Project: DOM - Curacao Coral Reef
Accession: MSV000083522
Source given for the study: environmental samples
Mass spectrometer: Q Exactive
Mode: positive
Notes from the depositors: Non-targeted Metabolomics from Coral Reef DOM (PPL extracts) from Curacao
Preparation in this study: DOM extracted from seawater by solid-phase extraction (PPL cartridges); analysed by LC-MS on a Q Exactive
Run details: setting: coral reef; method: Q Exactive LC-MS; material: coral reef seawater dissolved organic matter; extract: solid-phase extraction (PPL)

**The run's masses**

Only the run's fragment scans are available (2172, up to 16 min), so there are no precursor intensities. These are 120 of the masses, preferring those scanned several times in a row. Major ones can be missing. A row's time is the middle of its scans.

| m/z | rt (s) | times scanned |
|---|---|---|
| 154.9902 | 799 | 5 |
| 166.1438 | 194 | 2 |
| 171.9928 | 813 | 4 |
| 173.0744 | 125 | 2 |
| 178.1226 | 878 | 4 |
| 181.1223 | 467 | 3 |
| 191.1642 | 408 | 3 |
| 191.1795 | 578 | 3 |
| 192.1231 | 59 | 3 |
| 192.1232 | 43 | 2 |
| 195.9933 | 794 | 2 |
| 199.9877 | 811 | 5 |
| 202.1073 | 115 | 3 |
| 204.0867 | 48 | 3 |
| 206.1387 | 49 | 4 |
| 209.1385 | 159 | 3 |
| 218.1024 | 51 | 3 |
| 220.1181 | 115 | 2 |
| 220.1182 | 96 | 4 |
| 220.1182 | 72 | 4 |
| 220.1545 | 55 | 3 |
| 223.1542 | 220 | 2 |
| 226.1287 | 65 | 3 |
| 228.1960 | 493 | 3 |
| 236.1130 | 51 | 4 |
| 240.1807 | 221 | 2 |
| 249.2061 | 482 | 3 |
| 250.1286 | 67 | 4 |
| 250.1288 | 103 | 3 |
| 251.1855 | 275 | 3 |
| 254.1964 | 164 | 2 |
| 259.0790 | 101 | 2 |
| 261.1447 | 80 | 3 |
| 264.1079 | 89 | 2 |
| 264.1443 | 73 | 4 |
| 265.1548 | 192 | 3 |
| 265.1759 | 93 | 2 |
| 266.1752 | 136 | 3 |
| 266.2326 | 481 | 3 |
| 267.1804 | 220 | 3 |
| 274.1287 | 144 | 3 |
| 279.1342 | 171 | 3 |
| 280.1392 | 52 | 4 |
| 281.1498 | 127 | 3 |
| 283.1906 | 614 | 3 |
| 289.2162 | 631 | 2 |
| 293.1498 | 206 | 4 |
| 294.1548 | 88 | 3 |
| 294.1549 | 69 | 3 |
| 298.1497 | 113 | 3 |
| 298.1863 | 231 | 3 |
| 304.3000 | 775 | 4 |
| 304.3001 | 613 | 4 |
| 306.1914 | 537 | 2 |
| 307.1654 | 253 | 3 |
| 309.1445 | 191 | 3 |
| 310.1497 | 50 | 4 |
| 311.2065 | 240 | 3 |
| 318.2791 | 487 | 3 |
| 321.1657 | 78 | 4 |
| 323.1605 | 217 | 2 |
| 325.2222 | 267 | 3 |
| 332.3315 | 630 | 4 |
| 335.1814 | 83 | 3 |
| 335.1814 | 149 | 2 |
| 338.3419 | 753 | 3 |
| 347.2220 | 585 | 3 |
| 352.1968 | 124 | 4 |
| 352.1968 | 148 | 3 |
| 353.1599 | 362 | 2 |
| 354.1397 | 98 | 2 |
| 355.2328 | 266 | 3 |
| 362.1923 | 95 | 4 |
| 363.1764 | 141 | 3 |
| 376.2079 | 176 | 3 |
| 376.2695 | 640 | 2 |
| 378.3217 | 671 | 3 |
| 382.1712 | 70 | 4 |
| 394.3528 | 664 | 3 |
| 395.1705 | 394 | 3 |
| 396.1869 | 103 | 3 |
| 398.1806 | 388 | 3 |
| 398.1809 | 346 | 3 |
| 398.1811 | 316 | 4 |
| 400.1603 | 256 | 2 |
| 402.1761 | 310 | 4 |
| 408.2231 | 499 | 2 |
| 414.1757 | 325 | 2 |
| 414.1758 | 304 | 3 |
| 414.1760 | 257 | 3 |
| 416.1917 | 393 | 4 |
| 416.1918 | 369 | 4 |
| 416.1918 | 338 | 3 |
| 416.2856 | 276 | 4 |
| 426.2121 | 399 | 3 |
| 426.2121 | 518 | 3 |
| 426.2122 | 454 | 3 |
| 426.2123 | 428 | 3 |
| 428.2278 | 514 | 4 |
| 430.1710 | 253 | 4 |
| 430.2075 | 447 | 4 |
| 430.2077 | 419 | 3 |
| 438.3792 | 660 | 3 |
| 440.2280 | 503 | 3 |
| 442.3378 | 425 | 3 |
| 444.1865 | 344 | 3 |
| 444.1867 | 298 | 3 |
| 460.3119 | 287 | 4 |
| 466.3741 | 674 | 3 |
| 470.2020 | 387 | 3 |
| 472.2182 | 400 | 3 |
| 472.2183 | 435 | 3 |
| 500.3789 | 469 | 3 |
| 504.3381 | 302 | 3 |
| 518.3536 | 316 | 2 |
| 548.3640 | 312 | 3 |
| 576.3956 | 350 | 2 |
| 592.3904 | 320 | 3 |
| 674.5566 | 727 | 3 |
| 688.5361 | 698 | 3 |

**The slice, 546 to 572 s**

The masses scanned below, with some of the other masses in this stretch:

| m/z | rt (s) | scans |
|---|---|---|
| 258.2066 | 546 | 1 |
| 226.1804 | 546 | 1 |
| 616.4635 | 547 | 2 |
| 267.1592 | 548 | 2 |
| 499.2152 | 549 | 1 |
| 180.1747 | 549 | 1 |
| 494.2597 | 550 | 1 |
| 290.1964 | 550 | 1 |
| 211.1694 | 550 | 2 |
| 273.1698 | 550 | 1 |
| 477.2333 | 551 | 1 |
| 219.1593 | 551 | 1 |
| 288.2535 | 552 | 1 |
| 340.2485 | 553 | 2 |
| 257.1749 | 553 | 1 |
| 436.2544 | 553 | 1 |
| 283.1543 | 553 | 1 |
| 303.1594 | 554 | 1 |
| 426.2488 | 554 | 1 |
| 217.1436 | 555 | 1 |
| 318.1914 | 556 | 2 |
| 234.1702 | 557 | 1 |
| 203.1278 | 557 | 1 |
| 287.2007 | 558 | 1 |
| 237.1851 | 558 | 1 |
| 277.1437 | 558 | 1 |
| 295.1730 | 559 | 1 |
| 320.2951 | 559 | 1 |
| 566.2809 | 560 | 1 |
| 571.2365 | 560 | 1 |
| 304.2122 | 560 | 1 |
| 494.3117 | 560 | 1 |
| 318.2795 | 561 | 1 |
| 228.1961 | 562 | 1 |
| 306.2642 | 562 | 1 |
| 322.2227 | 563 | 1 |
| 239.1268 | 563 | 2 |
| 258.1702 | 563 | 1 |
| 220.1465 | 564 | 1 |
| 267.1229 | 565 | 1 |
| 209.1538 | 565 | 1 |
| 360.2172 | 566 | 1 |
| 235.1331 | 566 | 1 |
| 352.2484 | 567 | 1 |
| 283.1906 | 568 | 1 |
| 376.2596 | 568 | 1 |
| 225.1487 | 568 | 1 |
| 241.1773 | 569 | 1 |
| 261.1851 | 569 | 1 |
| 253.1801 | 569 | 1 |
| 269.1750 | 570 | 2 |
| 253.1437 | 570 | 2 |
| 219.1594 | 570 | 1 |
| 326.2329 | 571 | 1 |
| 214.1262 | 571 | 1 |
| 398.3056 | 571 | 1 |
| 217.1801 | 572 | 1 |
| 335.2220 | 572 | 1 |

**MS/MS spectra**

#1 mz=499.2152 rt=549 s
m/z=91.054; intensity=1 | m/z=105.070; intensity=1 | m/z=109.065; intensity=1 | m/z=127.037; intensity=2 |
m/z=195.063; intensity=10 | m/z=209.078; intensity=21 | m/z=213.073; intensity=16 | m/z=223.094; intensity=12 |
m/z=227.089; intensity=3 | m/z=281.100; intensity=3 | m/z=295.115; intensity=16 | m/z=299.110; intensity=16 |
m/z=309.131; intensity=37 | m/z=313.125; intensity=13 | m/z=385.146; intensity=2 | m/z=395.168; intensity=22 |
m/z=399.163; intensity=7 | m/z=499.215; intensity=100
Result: Ion C22H36NaO11+, likely [M+Na]+ of C22H36O11; structure open. Confidence 0.99.
Fragment ions:
- 127.037 C4H8NaO3+
- 195.063 C8H12NaO4+
- 209.078 C9H14NaO4+
- 213.073 C8H14NaO5+
- 223.094 C10H16NaO4+
- 227.089 C9H16NaO5+
- 281.100 C12H18NaO6+
- 295.115 C13H20NaO6+
- 299.110 C12H20NaO7+
- 309.131 C14H22NaO6+ (loss of C8H14O5)
- 313.125 C13H22NaO7+ (loss of C9H14O4)
- 385.146 C16H26NaO9+ (loss of C6H10O2)
- 395.168 C18H28NaO8+ (loss of C4H8O3)
- 399.163 C17H28NaO9+ (loss of C5H8O2)
- 499.215 C22H36NaO11+ precursor

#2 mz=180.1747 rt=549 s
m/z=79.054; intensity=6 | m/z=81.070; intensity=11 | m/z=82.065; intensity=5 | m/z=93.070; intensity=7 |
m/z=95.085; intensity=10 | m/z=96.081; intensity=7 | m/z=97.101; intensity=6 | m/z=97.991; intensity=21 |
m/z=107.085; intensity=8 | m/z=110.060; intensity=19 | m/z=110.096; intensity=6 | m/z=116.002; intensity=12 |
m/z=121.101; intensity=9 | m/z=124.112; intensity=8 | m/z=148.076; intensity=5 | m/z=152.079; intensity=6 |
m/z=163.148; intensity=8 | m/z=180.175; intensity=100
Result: Ion formula probably C12H22N+. May be an in-source fragment. Confidence 0.80.
Fragment ions:
- 79.054 C6H7+ (loss of C6H15N)
- 81.070 C6H9+ (loss of C6H13N)
- 82.065 C5H8N+ (loss of C7H14)
- 93.070 C7H9+ (loss of C5H13N)
- 95.085 C7H11+ (loss of C5H11N)
- 96.081 C6H10N+ (loss of C6H12)
- 97.101 C7H13+ (loss of C5H9N)
- 107.085 C8H11+ (loss of C4H11N)
- 110.096 C7H12N+ (loss of C5H10)
- 121.101 C9H13+ (loss of C3H9N)
- 124.112 C8H14N+ (loss of C4H8)
- 163.148 C12H19+ (loss of NH3)
- 180.175 C12H22N+ precursor

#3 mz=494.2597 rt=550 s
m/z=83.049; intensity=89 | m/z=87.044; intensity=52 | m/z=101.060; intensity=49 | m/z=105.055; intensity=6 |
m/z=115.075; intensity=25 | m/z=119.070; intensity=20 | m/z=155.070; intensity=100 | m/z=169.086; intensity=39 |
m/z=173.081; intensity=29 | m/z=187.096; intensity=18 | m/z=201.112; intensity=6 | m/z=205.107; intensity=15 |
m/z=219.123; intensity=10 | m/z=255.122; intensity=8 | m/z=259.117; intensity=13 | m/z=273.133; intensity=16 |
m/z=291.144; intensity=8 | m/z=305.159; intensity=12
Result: Appears at about the same time as scan 1, and together they fit one molecule, C22H36O11, as [M+Na]+ there and [M+NH4]+ here. So this ion is probably C22H40NO11+.
Fragment ions:
- 83.049 C5H7O+
- 87.044 C4H7O2+
- 101.060 C5H9O2+
- 105.055 C4H9O3+
- 115.075 C6H11O2+
- 119.070 C5H11O3+
- 155.070 C8H11O3+
- 169.086 C9H13O3+
- 173.081 C8H13O4+
- 187.096 C9H15O4+
- 201.112 C10H17O4+
- 205.107 C9H17O5+
- 219.123 C10H19O5+
- 255.122 C13H19O5+
- 259.117 C12H19O6+
- 273.133 C13H21O6+
- 291.144 C13H23O7+
- 305.159 C14H25O7+ (loss of C8H15NO4)

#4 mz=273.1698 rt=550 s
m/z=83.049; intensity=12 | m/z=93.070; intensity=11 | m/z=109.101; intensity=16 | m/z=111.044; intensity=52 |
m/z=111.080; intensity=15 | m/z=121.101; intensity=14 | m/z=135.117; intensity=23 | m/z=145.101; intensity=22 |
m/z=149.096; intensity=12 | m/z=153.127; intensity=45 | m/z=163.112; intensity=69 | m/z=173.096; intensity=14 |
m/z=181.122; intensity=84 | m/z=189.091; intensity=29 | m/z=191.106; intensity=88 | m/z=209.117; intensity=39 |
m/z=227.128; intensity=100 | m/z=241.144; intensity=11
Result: Ion C14H25O5+, likely [M+H]+ of C14H24O5; structure open. Confidence 0.99.
Fragment ions:
- 83.049 C5H7O+ (loss of C9H18O4)
- 93.070 C7H9+ (loss of C7H16O5)
- 109.101 C8H13+ (loss of C6H12O5)
- 111.044 C6H7O2+ (loss of C8H18O3)
- 111.080 C7H11O+ (loss of C7H14O4)
- 121.101 C9H13+ (loss of C5H12O5)
- 135.117 C10H15+ (loss of C4H10O5)
- 145.101 C11H13+
- 149.096 C10H13O+
- 153.127 C10H17O+ (loss of C4H8O4)
- 163.112 C11H15O+
- 173.096 C12H13O+
- 181.122 C11H17O2+ (loss of C3H8O3)
- 189.091 C12H13O2+
- 191.106 C12H15O2+
- 209.117 C12H17O3+
- 227.128 C12H19O4+ (loss of C2H6O)
- 241.144 C13H21O4+ (loss of CH4O)

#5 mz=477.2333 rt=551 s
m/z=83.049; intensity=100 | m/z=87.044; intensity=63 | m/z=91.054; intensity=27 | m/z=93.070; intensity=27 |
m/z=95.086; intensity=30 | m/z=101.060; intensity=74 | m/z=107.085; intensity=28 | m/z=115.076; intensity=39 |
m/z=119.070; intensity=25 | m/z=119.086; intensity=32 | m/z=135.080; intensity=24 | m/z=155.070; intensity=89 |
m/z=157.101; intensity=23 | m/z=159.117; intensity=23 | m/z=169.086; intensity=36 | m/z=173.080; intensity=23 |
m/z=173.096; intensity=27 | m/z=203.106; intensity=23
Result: Comes out with scan 1, and the two masses fit one molecule, C22H36O11, as [M+Na]+ there and [M+H]+ here. The ion is then C22H37O11+.
Fragment ions:
- 83.049 C5H7O+
- 87.044 C4H7O2+
- 91.054 C7H7+
- 93.070 C7H9+
- 95.086 C7H11+
- 101.060 C5H9O2+
- 107.085 C8H11+
- 115.076 C6H11O2+
- 119.070 C5H11O3+
- 119.086 C9H11+
- 135.080 C9H11O+
- 155.070 C8H11O3+
- 157.101 C12H13+
- 159.117 C12H15+
- 169.086 C9H13O3+
- 173.080 C8H13O4+
- 173.096 C12H13O+
- 203.106 C13H15O2+

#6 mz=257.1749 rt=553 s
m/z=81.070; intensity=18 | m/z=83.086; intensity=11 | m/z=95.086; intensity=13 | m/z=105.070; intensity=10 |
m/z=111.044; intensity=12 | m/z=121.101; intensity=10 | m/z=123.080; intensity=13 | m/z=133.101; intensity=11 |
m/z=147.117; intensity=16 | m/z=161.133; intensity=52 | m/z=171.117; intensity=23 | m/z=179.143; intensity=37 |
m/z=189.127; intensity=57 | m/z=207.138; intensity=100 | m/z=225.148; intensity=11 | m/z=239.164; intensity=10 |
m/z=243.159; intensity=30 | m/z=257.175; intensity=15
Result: Composition C14H25O4+; not identified further. Confidence 1.00.
Fragment ions:
- 81.070 C6H9+ (loss of C8H16O4)
- 83.086 C6H11+ (loss of C8H14O4)
- 95.086 C7H11+ (loss of C7H14O4)
- 105.070 C8H9+
- 111.044 C6H7O2+ (loss of C8H18O2)
- 121.101 C9H13+ (loss of C5H12O4)
- 123.080 C8H11O+ (loss of C6H14O3)
- 133.101 C10H13+
- 147.117 C11H15+
- 161.133 C12H17+
- 171.117 C13H15+
- 179.143 C12H19O+ (loss of C2H6O3)
- 189.127 C13H17O+
- 207.138 C13H19O2+
- 225.148 C13H21O3+ (loss of CH4O)
- 239.164 C14H23O3+ (loss of H2O)
- 243.159 C13H23O4+ (loss of CH2)
- 257.175 C14H25O4+ precursor

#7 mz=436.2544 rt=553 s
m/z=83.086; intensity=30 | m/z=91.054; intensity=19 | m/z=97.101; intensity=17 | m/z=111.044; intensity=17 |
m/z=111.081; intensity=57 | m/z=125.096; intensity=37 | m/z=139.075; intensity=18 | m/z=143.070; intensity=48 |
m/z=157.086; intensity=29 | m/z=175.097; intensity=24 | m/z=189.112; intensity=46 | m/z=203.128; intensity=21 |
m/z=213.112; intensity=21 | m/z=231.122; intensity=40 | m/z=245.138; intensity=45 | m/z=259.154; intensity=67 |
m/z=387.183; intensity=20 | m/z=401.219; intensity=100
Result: Composition C20H38NO9+; not identified further. Confidence 1.00.
Fragment ions:
- 83.086 C6H11+
- 91.054 C7H7+
- 97.101 C7H13+
- 111.044 C6H7O2+
- 111.081 C7H11O+
- 125.096 C8H13O+
- 139.075 C8H11O2+
- 143.070 C7H11O3+
- 157.086 C8H13O3+
- 175.097 C8H15O4+
- 189.112 C9H17O4+
- 203.128 C10H19O4+
- 213.112 C11H17O4+
- 231.122 C11H19O5+
- 245.138 C12H21O5+ (loss of C8H17NO4)
- 259.154 C13H23O5+ (loss of C7H15NO4)

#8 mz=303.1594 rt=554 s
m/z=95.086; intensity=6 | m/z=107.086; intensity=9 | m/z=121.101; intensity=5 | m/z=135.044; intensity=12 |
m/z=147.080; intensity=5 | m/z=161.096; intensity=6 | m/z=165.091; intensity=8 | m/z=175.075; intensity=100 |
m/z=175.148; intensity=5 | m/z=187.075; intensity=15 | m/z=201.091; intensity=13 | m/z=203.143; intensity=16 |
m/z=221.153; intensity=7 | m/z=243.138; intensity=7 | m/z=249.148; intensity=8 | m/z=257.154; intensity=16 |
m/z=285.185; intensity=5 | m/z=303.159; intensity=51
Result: Composition C18H23O4+; not identified further. Confidence 1.00.
Fragment ions:
- 95.086 C7H11+
- 107.086 C8H11+ (loss of C10H12O4)
- 121.101 C9H13+ (loss of C9H10O4)
- 135.044 C8H7O2+ (loss of C10H16O2)
- 147.080 C10H11O+ (loss of C8H12O3)
- 161.096 C11H13O+ (loss of C7H10O3)
- 165.091 C10H13O2+ (loss of C8H10O2)
- 175.075 C11H11O2+ (loss of C7H12O2)
- 175.148 C13H19+ (loss of C5H4O4)
- 187.075 C12H11O2+ (loss of C6H12O2)
- 201.091 C13H13O2+ (loss of C5H10O2)
- 203.143 C14H19O+ (loss of C4H4O3)
- 221.153 C14H21O2+ (loss of C4H2O2)
- 243.138 C16H19O2+ (loss of C2H4O2)
- 249.148 C15H21O3+ (loss of C3H2O)
- 257.154 C17H21O2+ (loss of CH2O2)
- 303.159 C18H23O4+ precursor

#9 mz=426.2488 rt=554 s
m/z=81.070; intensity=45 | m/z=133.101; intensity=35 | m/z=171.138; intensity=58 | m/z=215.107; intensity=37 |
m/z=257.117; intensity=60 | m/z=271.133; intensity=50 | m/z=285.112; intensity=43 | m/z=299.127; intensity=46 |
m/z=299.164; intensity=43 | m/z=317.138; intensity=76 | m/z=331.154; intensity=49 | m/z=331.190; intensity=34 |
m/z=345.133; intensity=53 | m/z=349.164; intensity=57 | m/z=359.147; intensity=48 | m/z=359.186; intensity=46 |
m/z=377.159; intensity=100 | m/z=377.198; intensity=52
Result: Ion C22H36NO7+, likely [M+NH4]+ of C22H32O7; structure open.

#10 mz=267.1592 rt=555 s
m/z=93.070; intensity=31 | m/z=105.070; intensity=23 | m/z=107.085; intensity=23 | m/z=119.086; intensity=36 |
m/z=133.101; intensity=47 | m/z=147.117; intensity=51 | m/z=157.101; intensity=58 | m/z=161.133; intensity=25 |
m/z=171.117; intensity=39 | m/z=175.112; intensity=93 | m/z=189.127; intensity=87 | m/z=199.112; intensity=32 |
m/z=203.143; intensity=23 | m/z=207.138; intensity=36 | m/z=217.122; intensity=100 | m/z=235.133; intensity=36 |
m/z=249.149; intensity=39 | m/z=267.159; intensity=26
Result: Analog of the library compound (CC1C(=O)OC2C1CCC1(C)C(=O)C(=O)C(O)C(C)C21); mass difference -13.9793, +H2 -O. 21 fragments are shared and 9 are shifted. So [M+H]+ of C15H22O4. The formula is firmer than the structure.
Fragment ions:
- 93.070 C7H9+ (loss of C8H14O4)
- 105.070 C8H9+ (loss of C7H14O4)
- 107.085 C8H11+ (loss of C7H12O4)
- 119.086 C9H11+ (loss of C6H12O4)
- 133.101 C10H13+ (loss of C5H10O4)
- 147.117 C11H15+ (loss of C4H8O4)
- 157.101 C12H13+
- 161.133 C12H17+ (loss of C3H6O4)
- 171.117 C13H15+
- 175.112 C12H15O+ (loss of C3H8O3)
- 189.127 C13H17O+ (loss of C2H6O3)
- 199.112 C14H15O+
- 203.143 C14H19O+ (loss of CH2O2 + H2O)
- 207.138 C13H19O2+ (loss of C2H4O2)
- 217.122 C14H17O2+
- 235.133 C14H19O3+ (loss of CH4O)
- 249.149 C15H21O3+ (loss of H2O)
- 267.159 C15H23O4+ precursor

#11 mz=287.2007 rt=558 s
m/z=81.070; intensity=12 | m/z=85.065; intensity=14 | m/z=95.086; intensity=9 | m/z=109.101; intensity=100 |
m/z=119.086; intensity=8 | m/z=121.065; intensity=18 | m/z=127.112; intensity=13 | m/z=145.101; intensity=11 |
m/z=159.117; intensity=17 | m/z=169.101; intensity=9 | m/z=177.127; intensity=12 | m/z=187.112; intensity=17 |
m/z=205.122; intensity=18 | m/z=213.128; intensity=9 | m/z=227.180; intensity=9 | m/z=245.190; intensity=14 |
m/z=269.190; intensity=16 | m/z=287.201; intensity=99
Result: Composition C19H27O2+; not identified further. Confidence 1.00.
Fragment ions:
- 81.070 C6H9+
- 85.065 C5H9O+
- 95.086 C7H11+ (loss of C12H16O2)
- 109.101 C8H13+ (loss of C11H14O2)
- 119.086 C9H11+ (loss of C10H16O2)
- 121.065 C8H9O+ (loss of C11H18O)
- 127.112 C8H15O+ (loss of C11H12O)
- 145.101 C11H13+ (loss of C8H14O2)
- 159.117 C12H15+ (loss of C7H12O2)
- 169.101 C13H13+ (loss of C6H14O2)
- 177.127 C12H17O+ (loss of C7H10O)
- 187.112 C13H15O+ (loss of C6H12O)
- 205.122 C13H17O2+ (loss of C6H10)
- 213.128 C15H17O+ (loss of C4H10O)
- 227.180 C17H23+ (loss of C2H4O2)
- 245.190 C17H25O+ (loss of C2H2O)
- 269.190 C19H25O+ (loss of H2O)
- 287.201 C19H27O2+ precursor

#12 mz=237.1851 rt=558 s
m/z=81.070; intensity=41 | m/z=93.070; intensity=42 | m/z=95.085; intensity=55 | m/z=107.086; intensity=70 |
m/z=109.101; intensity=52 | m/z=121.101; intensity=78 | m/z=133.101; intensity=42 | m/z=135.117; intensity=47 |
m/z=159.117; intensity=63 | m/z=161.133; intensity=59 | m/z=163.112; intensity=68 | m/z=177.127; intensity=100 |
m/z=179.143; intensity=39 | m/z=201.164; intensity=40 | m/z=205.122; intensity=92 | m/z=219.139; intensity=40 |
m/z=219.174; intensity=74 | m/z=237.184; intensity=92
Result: Composition C15H25O2+; not identified further. Confidence 1.00.
Fragment ions:
- 81.070 C6H9+ (loss of C9H16O2)
- 93.070 C7H9+ (loss of C8H16O2)
- 95.085 C7H11+ (loss of C8H14O2)
- 107.086 C8H11+ (loss of C7H14O2)
- 109.101 C8H13+ (loss of C7H12O2)
- 121.101 C9H13+ (loss of C6H12O2)
- 133.101 C10H13+ (loss of C5H12O2)
- 135.117 C10H15+ (loss of C5H10O2)
- 159.117 C12H15+
- 161.133 C12H17+ (loss of C3H8O2)
- 163.112 C11H15O+ (loss of C4H10O)
- 177.127 C12H17O+ (loss of C3H8O)
- 179.143 C12H19O+ (loss of C3H6O)
- 201.164 C15H21+ (loss of 2 H2O)
- 219.174 C15H23O+ (loss of H2O)
- 237.184 C15H25O2+ precursor

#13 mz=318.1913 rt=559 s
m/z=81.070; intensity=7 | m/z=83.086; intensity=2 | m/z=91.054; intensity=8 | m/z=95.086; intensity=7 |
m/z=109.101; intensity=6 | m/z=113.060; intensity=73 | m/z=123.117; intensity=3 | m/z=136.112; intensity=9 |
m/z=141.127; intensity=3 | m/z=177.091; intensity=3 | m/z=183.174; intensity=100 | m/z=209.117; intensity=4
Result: Ion C15H28NO6+, likely [M+NH4]+ of C15H24O6; structure open. Confidence 0.91.
Fragment ions:
- 81.070 C6H9+
- 91.054 C7H7+
- 95.086 C7H11+
- 109.101 C8H13+
- 113.060 C6H9O2+
- 183.174 C12H23O+ (loss of C3H5NO5)

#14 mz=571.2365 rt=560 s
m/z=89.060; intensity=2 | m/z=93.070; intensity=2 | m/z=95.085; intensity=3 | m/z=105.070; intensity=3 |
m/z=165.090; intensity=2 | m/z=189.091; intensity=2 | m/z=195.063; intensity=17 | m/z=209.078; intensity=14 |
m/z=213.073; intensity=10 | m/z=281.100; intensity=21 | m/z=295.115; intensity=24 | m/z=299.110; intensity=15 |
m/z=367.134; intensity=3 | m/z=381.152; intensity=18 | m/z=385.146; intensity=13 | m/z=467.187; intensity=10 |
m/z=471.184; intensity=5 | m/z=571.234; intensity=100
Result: Ion C25H40NaO13+, likely [M+Na]+ of C25H40O13; structure open. Confidence 0.96. Likely class: Carboxylic acids and derivatives.
Chance of each structure for C25H40O13 [M+Na]+:
- COC(=O)CC(C)OC(=O)CC(C)OC(=O)CC(C)OC(=O)CC(C)OC(=O)CC(C)OC(=O)CC(C)O (in silico): 18%
- CCC(O)C(=O)OC(CC)C(=O)OC(CC)C(=O)OC(CC)C(=O)OC(CC)C(=O)OC(CC)C(=O)OC: 4%
- not listed: 78%
Fragment ions:
- 89.060 C4H9O2+
- 93.070 C7H9+
- 95.085 C7H11+
- 105.070 C8H9+
- 165.090 C10H13O2+
- 189.091 C12H13O2+
- 195.063 C8H12NaO4+
- 209.078 C9H14NaO4+
- 213.073 C8H14NaO5+
- 281.100 C12H18NaO6+
- 295.115 C13H20NaO6+
- 299.110 C12H20NaO7+
- 381.152 C17H26NaO8+ (loss of C8H14O5)
- 385.146 C16H26NaO9+ (loss of C9H14O4)
- 471.184 C20H32NaO11+ (loss of C5H8O2)
- 571.234 C25H40NaO13+ precursor

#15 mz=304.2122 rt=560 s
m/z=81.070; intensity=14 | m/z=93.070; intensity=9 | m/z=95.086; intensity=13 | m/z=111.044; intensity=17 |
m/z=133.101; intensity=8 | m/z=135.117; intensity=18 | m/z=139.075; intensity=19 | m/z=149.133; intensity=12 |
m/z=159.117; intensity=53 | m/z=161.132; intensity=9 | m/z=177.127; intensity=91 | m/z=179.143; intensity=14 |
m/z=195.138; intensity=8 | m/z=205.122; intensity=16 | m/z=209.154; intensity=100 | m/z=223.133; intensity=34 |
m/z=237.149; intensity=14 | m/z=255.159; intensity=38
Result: Composition C15H30NO5+; not identified further. Confidence 1.00.
Fragment ions:
- 81.070 C6H9+
- 93.070 C7H9+
- 95.086 C7H11+
- 111.044 C6H7O2+
- 133.101 C10H13+
- 135.117 C10H15+
- 139.075 C8H11O2+
- 149.133 C11H17+
- 159.117 C12H15+
- 161.132 C12H17+
- 177.127 C12H17O+
- 179.143 C12H19O+
- 195.138 C12H19O2+
- 205.122 C13H17O2+
- 209.154 C13H21O2+
- 223.133 C13H19O3+
- 237.149 C14H21O3+
- 255.159 C14H23O4+

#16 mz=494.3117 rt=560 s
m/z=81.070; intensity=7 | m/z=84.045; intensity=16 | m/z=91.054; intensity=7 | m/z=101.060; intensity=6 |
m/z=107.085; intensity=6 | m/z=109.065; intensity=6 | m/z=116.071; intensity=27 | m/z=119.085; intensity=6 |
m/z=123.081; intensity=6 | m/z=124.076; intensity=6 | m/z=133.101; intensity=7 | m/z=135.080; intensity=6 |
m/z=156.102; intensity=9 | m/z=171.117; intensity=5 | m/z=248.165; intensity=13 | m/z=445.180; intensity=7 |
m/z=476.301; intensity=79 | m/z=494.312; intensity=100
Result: Composition C27H44NO7+; not identified further. Confidence 1.00.
Fragment ions:
- 81.070 C6H9+
- 84.045 C4H6NO+
- 91.054 C7H7+
- 101.060 C5H9O2+
- 107.085 C8H11+
- 109.065 C7H9O+
- 116.071 C5H10NO2+
- 119.085 C9H11+
- 123.081 C8H11O+
- 124.076 C7H10NO+
- 133.101 C10H13+
- 135.080 C9H11O+
- 156.102 C8H14NO2+
- 171.117 C13H15+
- 248.165 C15H22NO2+
- 476.301 C27H42NO6+ (loss of H2O)
- 494.312 C27H44NO7+ precursor

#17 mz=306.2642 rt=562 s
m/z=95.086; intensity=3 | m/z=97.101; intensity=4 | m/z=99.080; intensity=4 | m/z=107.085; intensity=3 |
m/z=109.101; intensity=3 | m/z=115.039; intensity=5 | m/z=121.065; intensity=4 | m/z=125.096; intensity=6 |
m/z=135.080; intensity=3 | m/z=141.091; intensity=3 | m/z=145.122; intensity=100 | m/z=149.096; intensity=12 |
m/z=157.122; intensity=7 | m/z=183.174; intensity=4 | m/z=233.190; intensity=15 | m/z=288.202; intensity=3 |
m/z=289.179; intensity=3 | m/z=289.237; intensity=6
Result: Ion formula probably C16H36NO4+. Confidence 0.67.
Fragment ions:
- 99.080 C6H11O+
- 115.039 C5H7O3+
- 125.096 C8H13O+
- 145.122 C8H17O2+ (loss of C8H19NO2)
- 149.096 C10H13O+
- 157.122 C9H17O2+
- 289.237 C16H33O4+ (loss of NH3)

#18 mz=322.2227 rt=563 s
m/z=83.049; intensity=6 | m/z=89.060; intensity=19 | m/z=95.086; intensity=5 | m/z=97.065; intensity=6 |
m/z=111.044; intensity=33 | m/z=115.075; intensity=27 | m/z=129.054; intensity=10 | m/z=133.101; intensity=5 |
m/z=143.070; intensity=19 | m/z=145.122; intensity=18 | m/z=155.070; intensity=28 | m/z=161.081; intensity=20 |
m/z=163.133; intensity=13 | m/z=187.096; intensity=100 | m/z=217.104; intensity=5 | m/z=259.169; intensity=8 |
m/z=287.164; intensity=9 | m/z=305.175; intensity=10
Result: Ion C15H32NO6+, likely [M+NH4]+ of C15H28O6; structure open. Confidence 0.98. Likely class: Fatty Acyls.
Fragment ions:
- 83.049 C5H7O+
- 89.060 C4H9O2+
- 95.086 C7H11+
- 97.065 C6H9O+
- 111.044 C6H7O2+
- 115.075 C6H11O2+
- 129.054 C6H9O3+
- 133.101 C10H13+
- 143.070 C7H11O3+
- 145.122 C8H17O2+ (loss of C7H15NO4)
- 155.070 C8H11O3+
- 161.081 C7H13O4+ (loss of C8H19NO2)
- 163.133 C8H19O3+ (loss of C7H13NO3)

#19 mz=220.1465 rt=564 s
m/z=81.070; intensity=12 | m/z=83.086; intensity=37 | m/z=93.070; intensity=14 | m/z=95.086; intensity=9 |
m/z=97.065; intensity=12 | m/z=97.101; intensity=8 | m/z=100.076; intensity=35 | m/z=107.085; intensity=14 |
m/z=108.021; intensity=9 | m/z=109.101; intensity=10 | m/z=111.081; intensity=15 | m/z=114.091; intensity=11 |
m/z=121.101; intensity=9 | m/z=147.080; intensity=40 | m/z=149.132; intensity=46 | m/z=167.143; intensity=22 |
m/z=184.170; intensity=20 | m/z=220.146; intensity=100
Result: Ion formula probably C11H23ClNO+. Confidence 0.78.
Fragment ions:
- 81.070 C6H9+
- 83.086 C6H11+ (loss of C5H12ClNO)
- 93.070 C7H9+
- 95.086 C7H11+
- 97.065 C6H9O+
- 97.101 C7H13+ (loss of C4H10ClNO)
- 100.076 C5H10NO+ (loss of C6H13Cl)
- 107.085 C8H11+
- 108.021 C3H7ClNO+ (loss of C8H16)
- 109.101 C8H13+
- 111.081 C7H11O+
- 114.091 C6H12NO+ (loss of C5H11Cl)
- 184.170 C11H22NO+ (loss of HCl)
- 220.146 C11H23ClNO+ precursor

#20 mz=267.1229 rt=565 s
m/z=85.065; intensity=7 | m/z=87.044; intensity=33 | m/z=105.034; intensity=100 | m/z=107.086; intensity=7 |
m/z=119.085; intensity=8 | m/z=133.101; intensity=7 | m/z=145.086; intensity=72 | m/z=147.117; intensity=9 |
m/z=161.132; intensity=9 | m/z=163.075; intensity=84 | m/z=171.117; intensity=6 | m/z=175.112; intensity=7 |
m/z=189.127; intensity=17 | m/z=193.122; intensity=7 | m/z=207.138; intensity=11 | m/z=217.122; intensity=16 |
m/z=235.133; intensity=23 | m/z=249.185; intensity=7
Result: Ion C14H19O5+, likely [M+H]+ of C14H18O5; structure open. Confidence 0.91. Likely class: Benzene and substituted derivatives.
Fragment ions:
- 85.065 C5H9O+ (loss of C9H10O4)
- 87.044 C4H7O2+ (loss of C10H12O3)
- 105.034 C7H5O+ (loss of C7H14O4)
- 107.086 C8H11+ (loss of C6H8O5)
- 119.085 C9H11+ (loss of C5H8O5)
- 133.101 C10H13+ (loss of C4H6O5)
- 145.086 C7H13O3+ (loss of C7H6O2)
- 147.117 C11H15+ (loss of C3H4O5)
- 161.132 C12H17+ (loss of C2H2O5)
- 163.075 C10H11O2+ (loss of C4H8O3)
- 171.117 C13H15+ (loss of CH4O5)
- 175.112 C12H15O+ (loss of C2H4O4)
- 189.127 C13H17O+ (loss of CH2O4)
- 193.122 C12H17O2+ (loss of C2H2O3)

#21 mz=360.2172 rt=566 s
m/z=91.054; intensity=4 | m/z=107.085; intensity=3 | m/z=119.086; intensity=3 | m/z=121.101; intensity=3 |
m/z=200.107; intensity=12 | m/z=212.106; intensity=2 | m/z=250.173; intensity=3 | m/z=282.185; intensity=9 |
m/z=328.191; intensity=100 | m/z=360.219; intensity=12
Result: Composition C21H30NO4+; not identified further. Confidence 1.00.
Fragment ions:
- 91.054 C7H7+
- 200.107 C13H14NO+ (loss of C8H16O3)
- 282.185 C19H24NO+ (loss of C2H6O3)
- 328.191 C20H26NO3+ (loss of CH4O)
- 360.219 C21H30NO4+ precursor

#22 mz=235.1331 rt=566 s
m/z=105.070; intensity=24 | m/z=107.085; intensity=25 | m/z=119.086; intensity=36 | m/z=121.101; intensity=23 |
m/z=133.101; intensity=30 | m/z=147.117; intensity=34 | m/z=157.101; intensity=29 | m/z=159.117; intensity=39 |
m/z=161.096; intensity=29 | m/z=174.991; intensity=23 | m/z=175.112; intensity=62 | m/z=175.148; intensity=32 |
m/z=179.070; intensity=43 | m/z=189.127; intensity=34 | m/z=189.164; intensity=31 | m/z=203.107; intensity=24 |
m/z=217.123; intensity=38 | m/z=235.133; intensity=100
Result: Composition C14H19O3+; not identified further. Confidence 1.00.
Fragment ions:
- 105.070 C8H9+ (loss of C6H10O3)
- 107.085 C8H11+ (loss of C6H8O3)
- 119.086 C9H11+ (loss of C5H8O3)
- 121.101 C9H13+ (loss of C5H6O3)
- 133.101 C10H13+ (loss of C4H6O3)
- 147.117 C11H15+ (loss of C3H4O3)
- 157.101 C12H13+ (loss of C2H6O3)
- 159.117 C12H15+ (loss of C2H4O3)
- 161.096 C11H13O+ (loss of C3H6O2)
- 175.112 C12H15O+ (loss of C2H4O2)
- 179.070 C10H11O3+ (loss of C4H8)
- 189.127 C13H17O+ (loss of CH2O2)
- 203.107 C13H15O2+ (loss of CH4O)
- 217.123 C14H17O2+ (loss of H2O)
- 235.133 C14H19O3+ precursor

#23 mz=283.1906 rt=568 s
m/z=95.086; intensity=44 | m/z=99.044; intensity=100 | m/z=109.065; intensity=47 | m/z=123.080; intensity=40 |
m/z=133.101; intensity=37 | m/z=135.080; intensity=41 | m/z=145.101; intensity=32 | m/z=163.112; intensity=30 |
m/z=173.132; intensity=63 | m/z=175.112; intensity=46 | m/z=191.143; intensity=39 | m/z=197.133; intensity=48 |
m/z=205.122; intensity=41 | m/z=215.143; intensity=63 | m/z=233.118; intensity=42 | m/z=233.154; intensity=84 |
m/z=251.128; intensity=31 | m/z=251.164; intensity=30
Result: Ion C16H27O4+, likely [M+H]+ of C16H26O4; structure open. Confidence 0.85.
Fragment ions:
- 95.086 C7H11+ (loss of C9H16O4)
- 99.044 C5H7O2+ (loss of C11H20O2)
- 109.065 C7H9O+ (loss of C9H18O3)
- 123.080 C8H11O+ (loss of C8H16O3)
- 133.101 C10H13+ (loss of C6H14O4)
- 135.080 C9H11O+ (loss of C7H16O3)
- 145.101 C11H13+
- 163.112 C11H15O+ (loss of C5H12O3)
- 173.132 C13H17+
- 191.143 C13H19O+ (loss of C3H8O3)
- 197.133 C15H17+
- 205.122 C13H17O2+
- 215.143 C15H19O+
- 233.154 C15H21O2+
- 251.164 C15H23O3+ (loss of CH4O)

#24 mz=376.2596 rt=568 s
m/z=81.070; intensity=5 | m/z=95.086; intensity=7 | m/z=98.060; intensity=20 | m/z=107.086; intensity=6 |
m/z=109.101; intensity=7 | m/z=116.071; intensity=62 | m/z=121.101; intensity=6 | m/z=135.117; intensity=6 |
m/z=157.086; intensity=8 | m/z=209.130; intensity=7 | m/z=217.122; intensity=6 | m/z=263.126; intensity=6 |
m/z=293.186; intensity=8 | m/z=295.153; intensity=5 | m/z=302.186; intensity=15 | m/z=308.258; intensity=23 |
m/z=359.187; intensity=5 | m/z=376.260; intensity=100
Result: Ion formula probably C21H34N3O3+. Confidence 0.72.
Fragment ions:
- 81.070 C6H9+
- 95.086 C7H11+
- 98.060 C5H8NO+
- 107.086 C8H11+
- 109.101 C8H13+
- 116.071 C5H10NO2+
- 121.101 C9H13+
- 135.117 C10H15+
- 157.086 C8H13O3+
- 217.122 C14H17O2+ (loss of C7H17N3O)
- 293.186 C16H25N2O3+ (loss of C5H9N)
- 302.186 C17H24N3O2+ (loss of C4H10O)
- 308.258 C19H34NO2+ (loss of C2N2O)
- 376.260 C21H34N3O3+ precursor

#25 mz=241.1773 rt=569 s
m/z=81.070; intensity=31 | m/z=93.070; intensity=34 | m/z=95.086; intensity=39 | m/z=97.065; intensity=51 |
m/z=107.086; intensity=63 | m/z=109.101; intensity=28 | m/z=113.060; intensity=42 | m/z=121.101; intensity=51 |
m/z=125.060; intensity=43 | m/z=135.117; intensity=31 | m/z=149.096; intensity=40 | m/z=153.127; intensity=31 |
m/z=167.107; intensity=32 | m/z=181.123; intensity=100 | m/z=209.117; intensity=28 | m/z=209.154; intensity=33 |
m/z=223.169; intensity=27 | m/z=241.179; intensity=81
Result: Composition C14H25O3+; not identified further. Confidence 0.91.
Fragment ions:
- 81.070 C6H9+ (loss of C8H16O3)
- 93.070 C7H9+ (loss of C7H16O3)
- 95.086 C7H11+ (loss of C7H14O3)
- 97.065 C6H9O+ (loss of C8H16O2)
- 107.086 C8H11+ (loss of C6H14O3)
- 109.101 C8H13+ (loss of C6H12O3)
- 113.060 C6H9O2+ (loss of C8H16O)
- 121.101 C9H13+ (loss of C5H12O3)
- 125.060 C7H9O2+ (loss of C7H16O)
- 135.117 C10H15+ (loss of C4H10O3)
- 153.127 C10H17O+ (loss of C4H8O2)
- 167.107 C10H15O2+ (loss of C4H10O)
- 209.154 C13H21O2+ (loss of CH4O)
- 223.169 C14H23O2+ (loss of H2O)
- 241.179 C14H25O3+ precursor

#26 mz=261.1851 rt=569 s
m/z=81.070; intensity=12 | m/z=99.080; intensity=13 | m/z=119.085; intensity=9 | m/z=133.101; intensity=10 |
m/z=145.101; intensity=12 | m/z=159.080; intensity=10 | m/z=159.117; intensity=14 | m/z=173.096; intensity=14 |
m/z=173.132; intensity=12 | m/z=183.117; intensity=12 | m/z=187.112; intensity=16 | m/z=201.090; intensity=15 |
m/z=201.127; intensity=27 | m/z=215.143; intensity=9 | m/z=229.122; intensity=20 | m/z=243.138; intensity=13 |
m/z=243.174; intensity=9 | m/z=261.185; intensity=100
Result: Composition C17H25O2+; not identified further. Confidence 1.00.
Fragment ions:
- 81.070 C6H9+ (loss of C11H16O2)
- 99.080 C6H11O+ (loss of C11H14O)
- 119.085 C9H11+ (loss of C8H14O2)
- 133.101 C10H13+ (loss of C7H12O2)
- 145.101 C11H13+ (loss of C6H12O2)
- 159.080 C11H11O+ (loss of C6H14O)
- 159.117 C12H15+ (loss of C5H10O2)
- 173.096 C12H13O+ (loss of C5H12O)
- 173.132 C13H17+ (loss of C4H8O2)
- 183.117 C14H15+
- 187.112 C13H15O+ (loss of C4H10O)
- 201.127 C14H17O+ (loss of C3H8O)
- 215.143 C15H19O+ (loss of C2H6O)
- 243.174 C17H23O+ (loss of H2O)
- 261.185 C17H25O2+ precursor

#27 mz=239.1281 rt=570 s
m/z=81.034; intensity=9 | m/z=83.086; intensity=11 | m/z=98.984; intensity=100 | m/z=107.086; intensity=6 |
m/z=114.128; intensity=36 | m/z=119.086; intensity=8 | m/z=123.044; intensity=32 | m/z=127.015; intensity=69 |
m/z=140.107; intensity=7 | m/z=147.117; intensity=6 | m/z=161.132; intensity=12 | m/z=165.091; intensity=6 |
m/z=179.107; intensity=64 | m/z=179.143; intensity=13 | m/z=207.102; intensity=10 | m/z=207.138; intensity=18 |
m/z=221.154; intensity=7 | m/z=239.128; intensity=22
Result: Composition C13H19O4+; not identified further. Another ion of the same compound would help confirm this.

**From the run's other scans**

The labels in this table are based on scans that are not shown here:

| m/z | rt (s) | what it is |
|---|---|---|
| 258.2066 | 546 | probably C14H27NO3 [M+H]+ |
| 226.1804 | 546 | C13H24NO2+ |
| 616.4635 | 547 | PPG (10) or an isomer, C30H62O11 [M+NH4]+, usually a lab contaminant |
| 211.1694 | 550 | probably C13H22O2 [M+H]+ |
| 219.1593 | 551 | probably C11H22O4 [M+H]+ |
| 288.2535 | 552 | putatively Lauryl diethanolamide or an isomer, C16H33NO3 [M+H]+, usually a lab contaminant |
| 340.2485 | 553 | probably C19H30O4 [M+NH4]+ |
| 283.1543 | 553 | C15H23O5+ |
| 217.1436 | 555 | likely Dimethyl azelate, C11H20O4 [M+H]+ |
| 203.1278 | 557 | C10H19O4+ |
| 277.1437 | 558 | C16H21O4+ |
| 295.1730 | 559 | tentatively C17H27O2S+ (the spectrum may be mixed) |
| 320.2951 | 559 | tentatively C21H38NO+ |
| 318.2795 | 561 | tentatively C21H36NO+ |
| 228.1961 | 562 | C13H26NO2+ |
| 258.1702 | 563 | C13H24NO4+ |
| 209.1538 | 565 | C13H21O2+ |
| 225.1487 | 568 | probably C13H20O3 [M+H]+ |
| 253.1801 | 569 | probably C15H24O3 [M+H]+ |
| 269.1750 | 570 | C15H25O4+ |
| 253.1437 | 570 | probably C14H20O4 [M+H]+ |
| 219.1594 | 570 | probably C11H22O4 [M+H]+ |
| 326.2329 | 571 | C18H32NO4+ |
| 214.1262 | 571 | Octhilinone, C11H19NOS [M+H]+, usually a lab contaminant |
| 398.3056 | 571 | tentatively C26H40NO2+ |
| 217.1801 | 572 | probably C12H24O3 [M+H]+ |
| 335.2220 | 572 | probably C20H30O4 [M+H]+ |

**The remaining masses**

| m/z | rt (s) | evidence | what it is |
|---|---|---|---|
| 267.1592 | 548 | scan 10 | probably C15H22O4 [M+H]+ |
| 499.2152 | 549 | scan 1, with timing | probably [M+Na]+ of the molecule that gives 477.2333 (C22H36O11) |
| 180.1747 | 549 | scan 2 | tentatively C12H22N+ |
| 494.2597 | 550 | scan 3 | probably C22H36O11 [M+NH4]+ |
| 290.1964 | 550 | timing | probably [M+NH4]+ of the molecule that gives 273.1698 (C14H24O5) |
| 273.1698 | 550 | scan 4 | probably C14H24O5 [M+H]+ |
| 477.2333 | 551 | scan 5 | probably C22H36O11 [M+H]+ |
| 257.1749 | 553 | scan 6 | C14H25O4+ |
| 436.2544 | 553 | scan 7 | C20H38NO9+ |
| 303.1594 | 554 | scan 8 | C18H23O4+ |
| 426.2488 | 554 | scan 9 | probably C22H32O7 [M+NH4]+ |
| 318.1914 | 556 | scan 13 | probably C15H24O6 [M+NH4]+ |
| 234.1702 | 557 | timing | probably [M+NH4]+ of the molecule that gives 217.1436 (likely Dimethyl azelate) |
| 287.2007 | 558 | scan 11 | C19H27O2+ |
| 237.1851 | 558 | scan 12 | C15H25O2+ |
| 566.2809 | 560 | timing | probably [M+NH4]+ of the molecule that gives 571.2365 (C25H40O13) |
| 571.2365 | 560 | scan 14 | probably C25H40O13 [M+Na]+ |
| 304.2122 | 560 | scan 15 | C15H30NO5+ |
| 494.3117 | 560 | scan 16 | C27H44NO7+ |
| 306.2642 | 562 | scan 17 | tentatively C16H36NO4+ |
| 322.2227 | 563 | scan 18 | probably C15H28O6 [M+NH4]+ |
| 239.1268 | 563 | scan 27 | probably C13H19O4+ |
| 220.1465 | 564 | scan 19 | tentatively C11H23ClNO+ |
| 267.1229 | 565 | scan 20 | probably C14H18O5 [M+H]+ |
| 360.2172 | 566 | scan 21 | C21H30NO4+ |
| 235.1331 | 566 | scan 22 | C14H19O3+ |
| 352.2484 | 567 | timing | probably [M+NH4]+ of the molecule that gives 335.2220 (C20H30O4) |
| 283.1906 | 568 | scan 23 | probably C16H26O4 [M+H]+ |
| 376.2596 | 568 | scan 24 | tentatively C21H34N3O3+ |
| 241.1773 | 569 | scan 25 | C14H25O3+ |
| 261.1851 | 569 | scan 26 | C17H25O2+ |

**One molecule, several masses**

- At 550 s, 2 masses probably come from one molecule, C14H24O5: 273.1698 [M+H]+ and 290.1964 [M+NH4]+.
- At 551 s, 2 masses probably come from one molecule, C22H36O11: 477.2333 [M+H]+ and 499.2152 [M+Na]+.
- At 555 s, 2 masses probably come from one molecule, likely Dimethyl azelate (C11H20O4): 217.1436 [M+H]+ and 234.1702 [M+NH4]+.
- At 560 s, 2 masses probably come from one molecule, C25H40O13: 571.2365 [M+Na]+ and 566.2809 [M+NH4]+.
- At 572 s, 2 masses probably come from one molecule, C20H30O4: 335.2220 [M+H]+ and 352.2484 [M+NH4]+.